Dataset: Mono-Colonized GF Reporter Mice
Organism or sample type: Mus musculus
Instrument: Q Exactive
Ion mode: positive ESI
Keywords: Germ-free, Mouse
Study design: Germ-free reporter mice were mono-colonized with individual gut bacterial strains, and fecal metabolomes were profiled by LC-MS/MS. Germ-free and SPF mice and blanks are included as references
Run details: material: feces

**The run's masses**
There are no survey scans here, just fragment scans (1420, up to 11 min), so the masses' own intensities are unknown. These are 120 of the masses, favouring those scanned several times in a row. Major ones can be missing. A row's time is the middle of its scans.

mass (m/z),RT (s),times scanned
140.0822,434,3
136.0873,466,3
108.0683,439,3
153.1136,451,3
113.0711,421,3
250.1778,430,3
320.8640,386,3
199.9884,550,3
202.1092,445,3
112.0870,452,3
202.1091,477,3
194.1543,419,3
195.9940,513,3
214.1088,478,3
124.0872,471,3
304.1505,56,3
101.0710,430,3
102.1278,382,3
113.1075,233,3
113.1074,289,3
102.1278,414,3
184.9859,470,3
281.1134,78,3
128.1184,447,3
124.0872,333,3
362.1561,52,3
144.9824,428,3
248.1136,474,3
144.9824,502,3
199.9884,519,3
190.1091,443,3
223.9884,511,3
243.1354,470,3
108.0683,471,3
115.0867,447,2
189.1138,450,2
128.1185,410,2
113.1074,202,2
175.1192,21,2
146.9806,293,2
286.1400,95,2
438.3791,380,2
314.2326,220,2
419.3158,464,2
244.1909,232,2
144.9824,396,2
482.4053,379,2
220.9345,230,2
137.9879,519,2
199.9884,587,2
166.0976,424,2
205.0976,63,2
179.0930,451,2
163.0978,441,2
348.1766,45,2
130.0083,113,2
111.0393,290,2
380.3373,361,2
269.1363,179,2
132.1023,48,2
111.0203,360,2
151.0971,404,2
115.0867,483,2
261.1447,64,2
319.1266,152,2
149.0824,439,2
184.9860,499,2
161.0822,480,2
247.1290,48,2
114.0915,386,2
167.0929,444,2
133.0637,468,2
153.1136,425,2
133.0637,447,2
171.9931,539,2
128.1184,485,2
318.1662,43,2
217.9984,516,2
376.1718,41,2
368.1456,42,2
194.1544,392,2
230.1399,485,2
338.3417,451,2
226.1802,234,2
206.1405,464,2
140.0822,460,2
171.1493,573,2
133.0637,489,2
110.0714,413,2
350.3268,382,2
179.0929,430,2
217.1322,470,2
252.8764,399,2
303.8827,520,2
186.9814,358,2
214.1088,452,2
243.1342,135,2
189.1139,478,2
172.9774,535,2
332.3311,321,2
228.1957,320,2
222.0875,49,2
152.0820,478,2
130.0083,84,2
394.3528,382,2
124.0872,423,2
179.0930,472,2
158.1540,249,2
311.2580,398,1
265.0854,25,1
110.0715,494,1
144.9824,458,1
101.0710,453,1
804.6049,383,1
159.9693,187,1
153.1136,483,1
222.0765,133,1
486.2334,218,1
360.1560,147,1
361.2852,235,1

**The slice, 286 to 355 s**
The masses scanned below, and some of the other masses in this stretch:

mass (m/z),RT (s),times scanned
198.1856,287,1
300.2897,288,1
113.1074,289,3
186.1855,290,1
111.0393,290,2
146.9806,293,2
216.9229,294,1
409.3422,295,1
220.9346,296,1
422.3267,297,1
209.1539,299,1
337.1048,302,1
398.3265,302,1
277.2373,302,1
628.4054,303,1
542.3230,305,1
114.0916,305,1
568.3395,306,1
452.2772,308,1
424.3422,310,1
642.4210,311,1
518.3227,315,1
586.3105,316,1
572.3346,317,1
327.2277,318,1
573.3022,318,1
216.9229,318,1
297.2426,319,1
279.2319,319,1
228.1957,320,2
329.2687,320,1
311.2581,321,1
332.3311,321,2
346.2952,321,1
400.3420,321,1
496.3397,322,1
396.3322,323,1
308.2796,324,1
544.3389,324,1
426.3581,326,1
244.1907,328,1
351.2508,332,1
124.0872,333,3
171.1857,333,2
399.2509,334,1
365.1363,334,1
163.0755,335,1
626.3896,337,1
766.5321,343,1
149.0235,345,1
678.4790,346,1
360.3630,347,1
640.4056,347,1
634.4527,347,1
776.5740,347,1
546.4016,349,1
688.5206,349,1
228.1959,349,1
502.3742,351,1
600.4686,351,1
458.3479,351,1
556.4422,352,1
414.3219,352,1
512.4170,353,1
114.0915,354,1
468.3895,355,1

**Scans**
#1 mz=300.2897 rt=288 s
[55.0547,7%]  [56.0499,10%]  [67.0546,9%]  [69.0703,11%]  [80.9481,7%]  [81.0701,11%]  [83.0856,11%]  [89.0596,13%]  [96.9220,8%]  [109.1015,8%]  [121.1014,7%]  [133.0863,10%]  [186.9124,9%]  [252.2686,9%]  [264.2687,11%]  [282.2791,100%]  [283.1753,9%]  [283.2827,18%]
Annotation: C18H38NO2+; most likely C18H37NO2 as [M+H]+. No structure assigned. Confidence 1.00.
Peak formulas, by exact mass:
  m/z 282.2791 C18H36NO+
  m/z 264.2687 C18H34N+
  m/z 252.2686 C17H34N+
  m/z 121.1014 C9H13+
  m/z 109.1015 C8H13+
  m/z 83.0856 C6H11+
  m/z 81.0701 C6H9+
  m/z 69.0703 C5H9+
  m/z 67.0546 C5H7+
  m/z 56.0499 C3H6N+
  m/z 55.0547 C4H7+

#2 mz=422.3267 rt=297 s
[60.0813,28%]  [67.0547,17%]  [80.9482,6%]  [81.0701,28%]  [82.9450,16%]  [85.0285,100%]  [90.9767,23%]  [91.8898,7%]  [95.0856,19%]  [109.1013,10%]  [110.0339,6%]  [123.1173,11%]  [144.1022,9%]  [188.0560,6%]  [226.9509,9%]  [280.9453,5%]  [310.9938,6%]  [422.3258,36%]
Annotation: Ion formula C25H44NO4+; adduct and structure open. Confidence 1.00.
Peak formulas, by exact mass:
  m/z 422.3258 C25H44NO4+ precursor
  m/z 144.1022 C7H14NO2+
  m/z 123.1173 C9H15+
  m/z 109.1013 C8H13+
  m/z 95.0856 C7H11+
  m/z 85.0285 C4H5O2+
  m/z 81.0701 C6H9+
  m/z 67.0547 C5H7+
  m/z 60.0813 C3H10N+

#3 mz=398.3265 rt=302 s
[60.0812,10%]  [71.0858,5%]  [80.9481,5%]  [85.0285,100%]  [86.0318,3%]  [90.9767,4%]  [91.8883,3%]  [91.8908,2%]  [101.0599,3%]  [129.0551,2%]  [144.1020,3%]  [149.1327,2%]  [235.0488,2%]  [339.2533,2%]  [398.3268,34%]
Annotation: Lipid: CAR 16:1 (C23H43NO4, [M+H]+). The chain is known only by its carbons and double bonds.
Peak formulas, by exact mass:
  m/z 398.3268 C23H44NO4+ precursor
  m/z 85.0285 C4H5O2+
  m/z 71.0858 C5H11+
  m/z 60.0812 C3H10N+

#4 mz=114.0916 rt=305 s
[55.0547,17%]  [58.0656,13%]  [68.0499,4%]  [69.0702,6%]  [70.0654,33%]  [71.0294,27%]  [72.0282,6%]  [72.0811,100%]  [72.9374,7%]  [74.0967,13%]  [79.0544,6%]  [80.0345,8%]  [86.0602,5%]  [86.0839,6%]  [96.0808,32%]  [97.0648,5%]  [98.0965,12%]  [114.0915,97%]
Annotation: Ion formula C6H12NO+; adduct and structure open. Confidence 1.00.
Peak formulas, by exact mass:
  m/z 114.0915 C6H12NO+ precursor
  m/z 97.0648 C6H9O+
  m/z 96.0808 C6H10N+
  m/z 86.0602 C4H8NO+
  m/z 79.0544 C6H7+
  m/z 72.0811 C4H10N+
  m/z 70.0654 C4H8N+
  m/z 69.0702 C5H9+
  m/z 68.0499 C4H6N+
  m/z 58.0656 C3H8N+
  m/z 55.0547 C4H7+

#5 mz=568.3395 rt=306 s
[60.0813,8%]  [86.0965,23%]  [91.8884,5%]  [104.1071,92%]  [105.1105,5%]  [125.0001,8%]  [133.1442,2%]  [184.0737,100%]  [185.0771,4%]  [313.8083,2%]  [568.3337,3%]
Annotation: lysophosphatidylcholine; LPC 22:6; C30H50NO7P; [M+H]+.
Peak formulas, by exact mass:
  m/z 184.0737 C5H15NO4P+
  m/z 125.0001 C2H6O4P+
  m/z 104.1071 C5H14NO+
  m/z 86.0965 C5H12N+
  m/z 60.0813 C3H10N+

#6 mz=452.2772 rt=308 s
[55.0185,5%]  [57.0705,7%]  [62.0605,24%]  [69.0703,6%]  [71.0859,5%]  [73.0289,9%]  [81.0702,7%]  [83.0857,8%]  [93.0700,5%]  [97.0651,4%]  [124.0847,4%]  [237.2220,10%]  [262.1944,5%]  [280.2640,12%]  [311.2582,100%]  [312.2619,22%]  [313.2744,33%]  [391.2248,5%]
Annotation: Fragments are those of a lysophosphatidylethanolamine. Mass fits LPE 16:1, C21H42NO7P, as [M+H]+.
Peak formulas, by exact mass:
  m/z 391.2248 C19H36O6P+
  m/z 313.2744 C19H37O3+
  m/z 311.2582 C19H35O3+
  m/z 280.2640 C18H34NO+
  m/z 237.2220 C16H29O+
  m/z 97.0651 C6H9O+
  m/z 93.0700 C7H9+
  m/z 83.0857 C6H11+
  m/z 81.0702 C6H9+
  m/z 73.0289 C3H5O2+
  m/z 71.0859 C5H11+
  m/z 69.0703 C5H9+
  m/z 62.0605 C2H8NO+
  m/z 57.0705 C4H9+
  m/z 55.0185 C3H3O+

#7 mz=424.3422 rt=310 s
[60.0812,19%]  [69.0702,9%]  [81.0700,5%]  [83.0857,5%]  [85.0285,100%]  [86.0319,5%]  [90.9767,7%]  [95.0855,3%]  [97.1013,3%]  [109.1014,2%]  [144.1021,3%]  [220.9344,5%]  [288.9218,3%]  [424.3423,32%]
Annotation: Ion formula C25H46NO4+; adduct and structure open. Confidence 1.00. Likely class: Fatty Acyls.
Peak formulas, by exact mass:
  m/z 424.3423 C25H46NO4+ precursor
  m/z 85.0285 C4H5O2+
  m/z 83.0857 C6H11+
  m/z 81.0700 C6H9+
  m/z 69.0702 C5H9+
  m/z 60.0812 C3H10N+

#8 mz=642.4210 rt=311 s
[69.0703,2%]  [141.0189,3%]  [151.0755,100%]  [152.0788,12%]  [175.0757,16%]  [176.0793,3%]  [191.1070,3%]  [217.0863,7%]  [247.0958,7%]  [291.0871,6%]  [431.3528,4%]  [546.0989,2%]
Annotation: C34H60NO10+; most likely C34H56O10 as [M+NH4]+. No structure assigned. Confidence 0.94. Likely class: Prenol lipids.
Peak formulas, by exact mass:
  m/z 431.3528 C28H47O3+
  m/z 291.0871 C15H15O6+
  m/z 247.0958 C14H15O4+
  m/z 217.0863 C13H13O3+
  m/z 175.0757 C11H11O2+
  m/z 151.0755 C9H11O2+

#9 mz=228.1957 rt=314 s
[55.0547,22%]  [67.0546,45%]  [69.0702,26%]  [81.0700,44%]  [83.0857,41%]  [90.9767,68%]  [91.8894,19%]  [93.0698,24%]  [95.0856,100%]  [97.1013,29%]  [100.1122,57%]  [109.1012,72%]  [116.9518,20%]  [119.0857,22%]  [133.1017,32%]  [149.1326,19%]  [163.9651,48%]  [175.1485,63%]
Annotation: Ion formula C13H26NO2+; adduct and structure open. Confidence 1.00.
Peak formulas, by exact mass:
  m/z 175.1485 C13H19+
  m/z 149.1326 C11H17+
  m/z 133.1017 C10H13+
  m/z 119.0857 C9H11+
  m/z 109.1012 C8H13+
  m/z 100.1122 C6H14N+
  m/z 97.1013 C7H13+
  m/z 95.0856 C7H11+
  m/z 93.0698 C7H9+
  m/z 83.0857 C6H11+
  m/z 81.0700 C6H9+
  m/z 69.0702 C5H9+
  m/z 67.0546 C5H7+
  m/z 55.0547 C4H7+

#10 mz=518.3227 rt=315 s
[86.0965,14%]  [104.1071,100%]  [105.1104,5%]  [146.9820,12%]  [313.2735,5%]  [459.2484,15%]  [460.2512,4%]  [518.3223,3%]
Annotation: [M+Na]+ of LPC 16:0, C24H50NO7P; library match, given at the level the spectrum supports. The spectrum gives chain length, not branching or attachment site.
Peak formulas, by exact mass:
  m/z 518.3223 C24H50NNaO7P+ precursor
  m/z 459.2484 C21H41NaO7P+
  m/z 313.2735 C19H37O3+
  m/z 146.9820 C2H5NaO4P+
  m/z 104.1071 C5H14NO+
  m/z 86.0965 C5H12N+

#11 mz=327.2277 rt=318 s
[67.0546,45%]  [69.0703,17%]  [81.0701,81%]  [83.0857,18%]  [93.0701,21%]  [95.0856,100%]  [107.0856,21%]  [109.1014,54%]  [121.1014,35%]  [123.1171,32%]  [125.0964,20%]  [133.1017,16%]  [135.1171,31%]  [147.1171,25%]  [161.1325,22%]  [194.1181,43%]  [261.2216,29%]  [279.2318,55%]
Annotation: Tentative composition C17H31N2O4+. This scan alone may not settle the call. Confidence 0.73.
Peak formulas, by exact mass:
  m/z 194.1181 C11H16NO2+
  m/z 161.1325 C12H17+
  m/z 147.1171 C11H15+
  m/z 135.1171 C10H15+
  m/z 133.1017 C10H13+
  m/z 125.0964 C8H13O+
  m/z 123.1171 C9H15+
  m/z 121.1014 C9H13+
  m/z 109.1014 C8H13+
  m/z 107.0856 C8H11+
  m/z 95.0856 C7H11+
  m/z 93.0701 C7H9+
  m/z 83.0857 C6H11+
  m/z 81.0701 C6H9+
  m/z 69.0703 C5H9+
  m/z 67.0546 C5H7+

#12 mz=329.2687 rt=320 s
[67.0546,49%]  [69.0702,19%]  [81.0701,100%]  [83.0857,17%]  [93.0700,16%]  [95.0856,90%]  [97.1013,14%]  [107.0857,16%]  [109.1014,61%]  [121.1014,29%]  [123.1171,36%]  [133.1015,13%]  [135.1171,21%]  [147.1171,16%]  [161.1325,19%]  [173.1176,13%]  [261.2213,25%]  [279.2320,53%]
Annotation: C19H37O4+; most likely C19H36O4 as [M+H]+. No structure assigned. Confidence 0.86.
Peak formulas, by exact mass:
  m/z 279.2320 C18H31O2+
  m/z 261.2213 C18H29O+
  m/z 173.1176 C9H17O3+
  m/z 161.1325 C12H17+
  m/z 147.1171 C11H15+
  m/z 135.1171 C10H15+
  m/z 133.1015 C10H13+
  m/z 123.1171 C9H15+
  m/z 121.1014 C9H13+
  m/z 109.1014 C8H13+
  m/z 107.0857 C8H11+
  m/z 97.1013 C7H13+
  m/z 95.0856 C7H11+
  m/z 93.0700 C7H9+
  m/z 83.0857 C6H11+
  m/z 81.0701 C6H9+
  m/z 69.0702 C5H9+
  m/z 67.0546 C5H7+

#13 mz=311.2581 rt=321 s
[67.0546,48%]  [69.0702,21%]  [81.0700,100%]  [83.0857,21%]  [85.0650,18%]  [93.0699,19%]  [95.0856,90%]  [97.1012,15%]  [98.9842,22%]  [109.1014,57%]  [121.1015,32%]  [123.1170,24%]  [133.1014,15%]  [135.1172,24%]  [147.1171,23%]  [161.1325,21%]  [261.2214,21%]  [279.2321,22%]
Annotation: Elutes with scan 12, and together they fit one molecule, C19H36O4, as [M+H]+ there and [M+H-H2O]+ here. The ion is then C19H35O3+.
Peak formulas, by exact mass:
  m/z 279.2321 C18H31O2+
  m/z 261.2214 C18H29O+
  m/z 161.1325 C12H17+
  m/z 147.1171 C11H15+
  m/z 135.1172 C10H15+
  m/z 133.1014 C10H13+
  m/z 123.1170 C9H15+
  m/z 121.1015 C9H13+
  m/z 109.1014 C8H13+
  m/z 97.1012 C7H13+
  m/z 95.0856 C7H11+
  m/z 93.0699 C7H9+
  m/z 85.0650 C5H9O+
  m/z 83.0857 C6H11+
  m/z 81.0700 C6H9+
  m/z 69.0702 C5H9+
  m/z 67.0546 C5H7+

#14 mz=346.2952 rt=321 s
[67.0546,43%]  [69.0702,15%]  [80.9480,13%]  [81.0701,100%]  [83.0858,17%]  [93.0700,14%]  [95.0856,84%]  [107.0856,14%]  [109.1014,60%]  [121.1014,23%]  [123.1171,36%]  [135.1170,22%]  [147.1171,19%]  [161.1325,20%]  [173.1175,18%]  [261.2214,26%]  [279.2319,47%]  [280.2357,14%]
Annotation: Appears at about the same time as scan 12, and together they fit one molecule, C19H36O4, as [M+H]+ there and [M+NH4]+ here. The ion is then C19H40NO4+.
Peak formulas, by exact mass:
  m/z 279.2319 C18H31O2+
  m/z 261.2214 C18H29O+
  m/z 173.1175 C9H17O3+
  m/z 161.1325 C12H17+
  m/z 147.1171 C11H15+
  m/z 135.1170 C10H15+
  m/z 123.1171 C9H15+
  m/z 121.1014 C9H13+
  m/z 109.1014 C8H13+
  m/z 107.0856 C8H11+
  m/z 95.0856 C7H11+
  m/z 93.0700 C7H9+
  m/z 83.0858 C6H11+
  m/z 81.0701 C6H9+
  m/z 69.0702 C5H9+
  m/z 67.0546 C5H7+

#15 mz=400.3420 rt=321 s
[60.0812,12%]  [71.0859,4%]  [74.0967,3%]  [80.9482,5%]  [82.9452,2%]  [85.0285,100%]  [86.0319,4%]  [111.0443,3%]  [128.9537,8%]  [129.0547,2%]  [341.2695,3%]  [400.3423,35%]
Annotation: Fragments are those of a acylcarnitine. Mass fits CAR 16:0, C23H45NO4, as [M+H]+. The spectrum gives chain length, not branching or attachment site.
Peak formulas, by exact mass:
  m/z 400.3423 C23H46NO4+ precursor
  m/z 85.0285 C4H5O2+
  m/z 60.0812 C3H10N+

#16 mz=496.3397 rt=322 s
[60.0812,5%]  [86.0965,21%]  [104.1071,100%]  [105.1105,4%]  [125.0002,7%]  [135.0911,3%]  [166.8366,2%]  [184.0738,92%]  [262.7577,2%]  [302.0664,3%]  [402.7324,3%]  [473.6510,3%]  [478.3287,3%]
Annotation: Lipid: LPC 16:0 (C24H50NO7P, [M+H]+). The spectrum gives chain length, not branching or attachment site.
Peak formulas, by exact mass:
  m/z 184.0738 C5H15NO4P+
  m/z 125.0002 C2H6O4P+
  m/z 104.1071 C5H14NO+
  m/z 86.0965 C5H12N+
  m/z 60.0812 C3H10N+

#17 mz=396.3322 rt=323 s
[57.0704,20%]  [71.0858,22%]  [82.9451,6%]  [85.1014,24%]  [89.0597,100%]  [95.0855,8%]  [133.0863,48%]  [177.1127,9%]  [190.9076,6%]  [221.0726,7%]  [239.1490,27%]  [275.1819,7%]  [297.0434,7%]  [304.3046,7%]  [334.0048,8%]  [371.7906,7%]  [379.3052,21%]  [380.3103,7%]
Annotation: C20H46NO6+; most likely C20H42O6 as [M+NH4]+. No structure assigned. Confidence 0.95.
Peak formulas, by exact mass:
  m/z 379.3052 C20H43O6+
  m/z 239.1490 C10H23O6+
  m/z 177.1127 C8H17O4+
  m/z 133.0863 C6H13O3+
  m/z 95.0855 C7H11+
  m/z 89.0597 C4H9O2+
  m/z 85.1014 C6H13+
  m/z 71.0858 C5H11+
  m/z 57.0704 C4H9+
Possible structures for C20H42O6 [M+NH4]+ (probability):
  2-[2-[2-[2-(2-decoxyethoxy)ethoxy]ethoxy]ethoxy]ethanol, CCCCCCCCCCOCCOCCOCCOCCOCCO 52%
  CCCCC(C)CCCCOCCOCCOCCOCCOCCO 6%
  CCCCCCC(C)CCOCCOCCOCCOCCOCCO 5%
  CC(C)CCCCCCCOCCOCCOCCOCCOCCO 4%
  CCCCCC(C)CCCOCCOCCOCCOCCOCCO 4%
  none of these 29%

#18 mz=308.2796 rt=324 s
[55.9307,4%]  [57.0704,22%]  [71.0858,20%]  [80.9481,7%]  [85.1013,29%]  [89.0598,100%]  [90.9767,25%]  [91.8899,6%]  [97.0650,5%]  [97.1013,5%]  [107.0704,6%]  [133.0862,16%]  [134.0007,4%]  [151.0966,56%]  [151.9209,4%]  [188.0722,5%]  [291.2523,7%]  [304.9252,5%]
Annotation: C16H38NO4+; most likely C16H34O4 as [M+NH4]+. No structure assigned. Confidence 0.97. Likely class: Organooxygen compounds.
Peak formulas, by exact mass:
  m/z 291.2523 C16H35O4+
  m/z 151.0966 C6H15O4+
  m/z 107.0704 C4H11O3+
  m/z 97.1013 C7H13+
  m/z 97.0650 C6H9O+
  m/z 85.1013 C6H13+
  m/z 71.0858 C5H11+
  m/z 57.0704 C4H9+
Possible structures for C16H34O4 [M+NH4]+ (probability):
  2-[2-(2-decoxyethoxy)ethoxy]ethanol, CCCCCCCCCCOCCOCCOCCO 49%
  2-[2-[2-(8-methylnonoxy)ethoxy]ethoxy]ethanol, CC(C)CCCCCCCOCCOCCOCCO 14%
  2-[2-[2-(3-methylnonoxy)ethoxy]ethoxy]ethanol, CCCCCCC(C)CCOCCOCCOCCO 6%
  2-[2-[2-(7-methylnonoxy)ethoxy]ethoxy]ethanol, CCC(C)CCCCCCOCCOCCOCCO 4%
  none of these 27%

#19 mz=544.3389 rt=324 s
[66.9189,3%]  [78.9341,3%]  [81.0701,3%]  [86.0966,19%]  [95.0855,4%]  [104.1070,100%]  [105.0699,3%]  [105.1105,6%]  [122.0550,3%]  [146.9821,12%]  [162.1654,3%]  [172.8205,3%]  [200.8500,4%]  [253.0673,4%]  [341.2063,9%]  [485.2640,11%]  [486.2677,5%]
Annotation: C26H52NO7P, [M+Na]+: LPC 18:1 or an isomer (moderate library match).
Peak formulas, by exact mass:
  m/z 485.2640 C23H43NaO7P+
  m/z 146.9821 C2H5NaO4P+
  m/z 104.1070 C5H14NO+
  m/z 95.0855 C7H11+
  m/z 86.0966 C5H12N+
  m/z 81.0701 C6H9+

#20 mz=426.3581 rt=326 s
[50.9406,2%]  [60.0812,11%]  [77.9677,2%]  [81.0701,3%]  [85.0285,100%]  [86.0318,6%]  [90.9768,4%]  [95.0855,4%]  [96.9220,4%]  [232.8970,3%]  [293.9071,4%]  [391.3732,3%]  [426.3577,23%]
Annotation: Ion formula C25H48NO4+; adduct and structure open. Confidence 1.00. Likely class: Fatty Acyls.
Peak formulas, by exact mass:
  m/z 426.3577 C25H48NO4+ precursor
  m/z 85.0285 C4H5O2+
  m/z 60.0812 C3H10N+

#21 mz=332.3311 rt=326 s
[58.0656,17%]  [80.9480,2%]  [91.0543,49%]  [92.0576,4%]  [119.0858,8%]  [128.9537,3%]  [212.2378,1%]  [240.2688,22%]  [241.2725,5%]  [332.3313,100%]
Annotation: [M]+ of C23H42N: Benzyl-dimethyl-tetradecylammonium, CCCCCCCCCCCCCC[N+](C)(C)Cc1ccccc1, or an isomer much like it. Confidence 0.95.
Peak formulas, by exact mass:
  m/z 332.3313 C23H42N+ precursor
  m/z 240.2688 C16H34N+
  m/z 119.0858 C9H11+
  m/z 91.0543 C7H7+
  m/z 58.0656 C3H8N+

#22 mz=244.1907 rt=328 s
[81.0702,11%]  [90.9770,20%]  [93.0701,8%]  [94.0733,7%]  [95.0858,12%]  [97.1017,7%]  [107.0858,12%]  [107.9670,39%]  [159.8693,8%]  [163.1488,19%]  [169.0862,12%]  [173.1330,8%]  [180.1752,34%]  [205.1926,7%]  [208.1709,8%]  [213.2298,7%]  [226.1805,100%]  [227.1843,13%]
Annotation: C13H26NO3+; most likely C13H25NO3 as [M+H]+. No structure assigned. Confidence 0.94. Likely class: Fatty Acyls.
Peak formulas, by exact mass:
  m/z 226.1805 C13H24NO2+
  m/z 208.1709 C13H22NO+
  m/z 180.1752 C12H22N+
  m/z 173.1330 C13H17+
  m/z 163.1488 C12H19+
  m/z 107.0858 C8H11+
  m/z 97.1017 C7H13+
  m/z 95.0858 C7H11+
  m/z 93.0701 C7H9+
  m/z 81.0702 C6H9+
Possible structures for C13H25NO3 [M+H]+ (probability):
  13-amino-13-oxotridecanoic acid, NC(=O)CCCCCCCCCCCC(=O)O (in silico) 13%
  N-Undecanoylglycine, CCCCCCCCCCC(=O)NCC(=O)O 5%
  none of these 82%

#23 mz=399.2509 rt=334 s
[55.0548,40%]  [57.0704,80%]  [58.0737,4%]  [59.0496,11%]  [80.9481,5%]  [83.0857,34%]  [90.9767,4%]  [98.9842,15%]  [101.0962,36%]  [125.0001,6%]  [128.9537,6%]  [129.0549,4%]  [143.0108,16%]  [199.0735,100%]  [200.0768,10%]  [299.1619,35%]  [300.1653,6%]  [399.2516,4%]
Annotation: Best structure, with high confidence: Tri(butoxyethyl)phosphate, CCCCOCCOP(=O)(OCCOCCCC)OCCOCCCC (C18H39O7P, [M+H]+). Confidence 0.95.
Peak formulas, by exact mass:
  m/z 399.2516 C18H40O7P+ precursor
  m/z 299.1619 C12H28O6P+ (*OP(=O)(OCCOCCCC)OCCOCCCC)
  m/z 199.0735 C6H16O5P+
  m/z 143.0108 C2H8O5P+
  m/z 125.0001 C2H6O4P+
  m/z 101.0962 C6H13O+ (*CCOCCCC)
  m/z 98.9842 H4O4P+
  m/z 83.0857 C6H11+
  m/z 59.0496 C3H7O+
  m/z 57.0704 C4H9+ (*CCCC)
  m/z 55.0548 C4H7+
Possible structures for C18H39O7P [M+H]+ (probability):
  Tri(butoxyethyl)phosphate, CCCCOCCOP(=O)(OCCOCCCC)OCCOCCCC 95%
  none of these 5%

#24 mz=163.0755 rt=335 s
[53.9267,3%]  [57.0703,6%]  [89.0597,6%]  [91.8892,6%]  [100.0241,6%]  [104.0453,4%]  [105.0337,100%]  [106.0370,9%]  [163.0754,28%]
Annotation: Ion formula C10H11O2+; adduct and structure open. Possibly formed in the source. Confidence 1.00.
Peak formulas, by exact mass:
  m/z 163.0754 C10H11O2+ precursor
  m/z 105.0337 C7H5O+

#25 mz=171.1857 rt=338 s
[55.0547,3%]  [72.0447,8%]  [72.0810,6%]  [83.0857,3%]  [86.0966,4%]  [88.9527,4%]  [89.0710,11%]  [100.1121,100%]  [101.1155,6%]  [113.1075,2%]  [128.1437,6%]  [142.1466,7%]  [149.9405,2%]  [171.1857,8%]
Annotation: C10H23N2+; most likely C10H22N2 as [M+H]+. No structure assigned. Confidence 0.90.
Peak formulas, by exact mass:
  m/z 171.1857 C10H23N2+ precursor
  m/z 128.1437 C8H18N+
  m/z 100.1121 C6H14N+
  m/z 86.0966 C5H12N+
  m/z 72.0810 C4H10N+

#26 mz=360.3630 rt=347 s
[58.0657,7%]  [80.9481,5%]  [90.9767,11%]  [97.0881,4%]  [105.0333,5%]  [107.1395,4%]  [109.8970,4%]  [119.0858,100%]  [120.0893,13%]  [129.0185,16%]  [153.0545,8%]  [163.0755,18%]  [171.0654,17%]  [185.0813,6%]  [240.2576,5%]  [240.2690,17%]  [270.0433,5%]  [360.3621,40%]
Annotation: C25H46N+; most likely C25H46N as [M]+. No structure assigned. Confidence 0.93.
Peak formulas, by exact mass:
  m/z 360.3621 C25H46N+ precursor
  m/z 240.2690 C16H34N+
  m/z 119.0858 C9H11+
  m/z 58.0657 C3H8N+
Possible structures for C25H46N [M]+ (probability):
  (4-ethylphenyl)methyl-dimethyl-tetradecylazanium, CCCCCCCCCCCCCC[N+](C)(C)Cc1ccc(CC)cc1 47%
  none of these 53%

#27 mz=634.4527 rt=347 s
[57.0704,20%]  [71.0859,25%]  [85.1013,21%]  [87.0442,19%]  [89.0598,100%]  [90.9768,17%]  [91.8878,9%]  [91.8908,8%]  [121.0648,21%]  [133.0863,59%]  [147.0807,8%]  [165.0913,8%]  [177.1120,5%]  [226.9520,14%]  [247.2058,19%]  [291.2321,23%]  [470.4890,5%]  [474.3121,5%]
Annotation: Tentative: Nonoxynol-9 (C33H60O10, [M+NH4]+), CCCCCCCCCc1ccc(OCCOCCOCCOCCOCCOCCOCCOCCOCCO)cc1, or a close isomer.
Peak formulas, by exact mass:
  m/z 291.2321 C19H31O2+
  m/z 247.2058 C17H27O+
  m/z 177.1120 C8H17O4+
  m/z 165.0913 C10H13O2+
  m/z 147.0807 C10H11O+
  m/z 133.0863 C6H13O3+
  m/z 121.0648 C8H9O+
  m/z 89.0598 C4H9O2+
  m/z 87.0442 C4H7O2+
  m/z 85.1013 C6H13+
  m/z 71.0859 C5H11+
  m/z 57.0704 C4H9+

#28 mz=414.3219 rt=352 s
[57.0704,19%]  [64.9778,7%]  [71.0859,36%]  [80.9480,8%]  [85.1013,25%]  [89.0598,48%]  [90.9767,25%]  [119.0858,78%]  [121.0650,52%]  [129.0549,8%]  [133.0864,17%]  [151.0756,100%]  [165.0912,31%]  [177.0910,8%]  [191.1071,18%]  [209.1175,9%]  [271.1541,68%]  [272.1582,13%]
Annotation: Tentative composition C23H44NO5+. Confidence 0.70.
Peak formulas, by exact mass:
  m/z 271.1541 C14H23O5+
  m/z 209.1175 C12H17O3+
  m/z 191.1071 C12H15O2+
  m/z 177.0910 C11H13O2+
  m/z 165.0912 C10H13O2+
  m/z 151.0756 C9H11O2+
  m/z 129.0549 C6H9O3+
  m/z 121.0650 C8H9O+
  m/z 119.0858 C9H11+
  m/z 85.1013 C6H13+
  m/z 71.0859 C5H11+
  m/z 57.0704 C4H9+

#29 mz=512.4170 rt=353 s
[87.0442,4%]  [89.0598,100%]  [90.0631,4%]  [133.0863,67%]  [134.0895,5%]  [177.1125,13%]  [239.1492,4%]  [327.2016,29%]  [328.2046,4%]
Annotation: C26H58NO8+; most likely C26H54O8 as [M+NH4]+. No structure assigned. Confidence 0.96.
Peak formulas, by exact mass:
  m/z 327.2016 C14H31O8+
  m/z 177.1125 C8H17O4+
  m/z 133.0863 C6H13O3+
  m/z 89.0598 C4H9O2+

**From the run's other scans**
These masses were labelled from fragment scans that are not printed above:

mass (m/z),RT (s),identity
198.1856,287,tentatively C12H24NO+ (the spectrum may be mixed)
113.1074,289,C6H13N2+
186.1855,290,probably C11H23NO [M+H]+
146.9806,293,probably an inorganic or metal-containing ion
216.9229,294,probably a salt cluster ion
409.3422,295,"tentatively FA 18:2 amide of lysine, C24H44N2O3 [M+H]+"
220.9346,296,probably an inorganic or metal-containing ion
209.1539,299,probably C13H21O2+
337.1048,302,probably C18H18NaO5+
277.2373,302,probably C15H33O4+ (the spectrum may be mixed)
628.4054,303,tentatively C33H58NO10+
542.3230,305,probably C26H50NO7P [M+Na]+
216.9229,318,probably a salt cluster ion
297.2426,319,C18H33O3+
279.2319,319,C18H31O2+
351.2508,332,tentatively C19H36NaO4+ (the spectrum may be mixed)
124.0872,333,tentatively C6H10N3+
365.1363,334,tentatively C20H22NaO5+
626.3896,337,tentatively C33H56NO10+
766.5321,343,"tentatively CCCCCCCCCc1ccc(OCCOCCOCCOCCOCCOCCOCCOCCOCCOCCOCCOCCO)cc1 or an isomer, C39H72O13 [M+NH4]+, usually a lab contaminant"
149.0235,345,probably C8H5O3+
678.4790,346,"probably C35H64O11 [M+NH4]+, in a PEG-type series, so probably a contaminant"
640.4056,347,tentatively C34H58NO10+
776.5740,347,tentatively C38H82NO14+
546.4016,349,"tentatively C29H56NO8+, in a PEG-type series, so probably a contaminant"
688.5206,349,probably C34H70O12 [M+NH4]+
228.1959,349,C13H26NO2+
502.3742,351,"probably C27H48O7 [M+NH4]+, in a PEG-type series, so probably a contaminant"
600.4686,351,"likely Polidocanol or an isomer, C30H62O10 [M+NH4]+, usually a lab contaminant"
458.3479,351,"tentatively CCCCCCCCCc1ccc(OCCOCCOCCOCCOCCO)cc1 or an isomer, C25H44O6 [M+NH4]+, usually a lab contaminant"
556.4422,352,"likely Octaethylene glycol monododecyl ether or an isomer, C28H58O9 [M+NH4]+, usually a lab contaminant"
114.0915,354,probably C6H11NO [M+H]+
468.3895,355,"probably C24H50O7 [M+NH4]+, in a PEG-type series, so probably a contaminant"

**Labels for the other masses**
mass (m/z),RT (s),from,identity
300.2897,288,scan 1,probably C18H37NO2 [M+H]+
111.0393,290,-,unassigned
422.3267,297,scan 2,C25H44NO4+
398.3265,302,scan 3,"CAR 16:1, C23H43NO4 [M+H]+"
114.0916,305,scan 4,C6H12NO+
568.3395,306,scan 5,"LPC 22:6, C30H50NO7P [M+H]+"
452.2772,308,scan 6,"LPE 16:1, C21H42NO7P [M+H]+"
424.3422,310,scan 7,C25H46NO4+
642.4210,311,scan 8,probably C34H56O10 [M+NH4]+
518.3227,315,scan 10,"putatively LPC 16:0, C24H50NO7P [M+Na]+"
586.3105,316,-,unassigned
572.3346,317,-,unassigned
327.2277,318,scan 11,tentatively C17H31N2O4+
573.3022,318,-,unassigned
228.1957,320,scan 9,C13H26NO2+
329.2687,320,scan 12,probably C19H36O4 [M+H]+
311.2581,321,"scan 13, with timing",probably [M+H-H2O]+ of the molecule that gives 329.2687 (C19H36O4)
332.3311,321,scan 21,"Benzyl-dimethyl-tetradecylammonium or an isomer, C23H42N [M]+, usually a lab contaminant"
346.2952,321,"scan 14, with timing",probably [M+NH4]+ of the molecule that gives 329.2687 (C19H36O4)
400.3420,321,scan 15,"CAR 16:0, C23H45NO4 [M+H]+"
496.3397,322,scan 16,"LPC 16:0, C24H50NO7P [M+H]+"
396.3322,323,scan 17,probably C20H42O6 [M+NH4]+
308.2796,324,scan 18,probably C16H34O4 [M+NH4]+
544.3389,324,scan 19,"tentatively LPC 18:1 or an isomer, C26H52NO7P [M+Na]+"
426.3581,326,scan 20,C25H48NO4+
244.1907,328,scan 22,probably C13H25NO3 [M+H]+
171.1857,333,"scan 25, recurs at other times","probably C10H22N2 [M+H]+ (perhaps background, or a peak's tail)"
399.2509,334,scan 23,"Tri(butoxyethyl)phosphate, C18H39O7P [M+H]+, usually a lab contaminant"
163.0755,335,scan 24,C10H11O2+
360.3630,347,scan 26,probably C25H46N [M]+
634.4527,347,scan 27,"tentatively Nonoxynol-9 or an isomer, C33H60O10 [M+NH4]+, usually a lab contaminant"
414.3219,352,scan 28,"tentatively C23H44NO5+, in a PEG-type series, so probably a contaminant"
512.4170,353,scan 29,"probably C26H54O8 [M+NH4]+, in a PEG-type series, so probably a contaminant"

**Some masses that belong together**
- At 320 s, 3 masses probably come from one molecule, C19H36O4: 329.2687 [M+H]+, 346.2952 [M+NH4]+ and 311.2581 [M+H-H2O]+.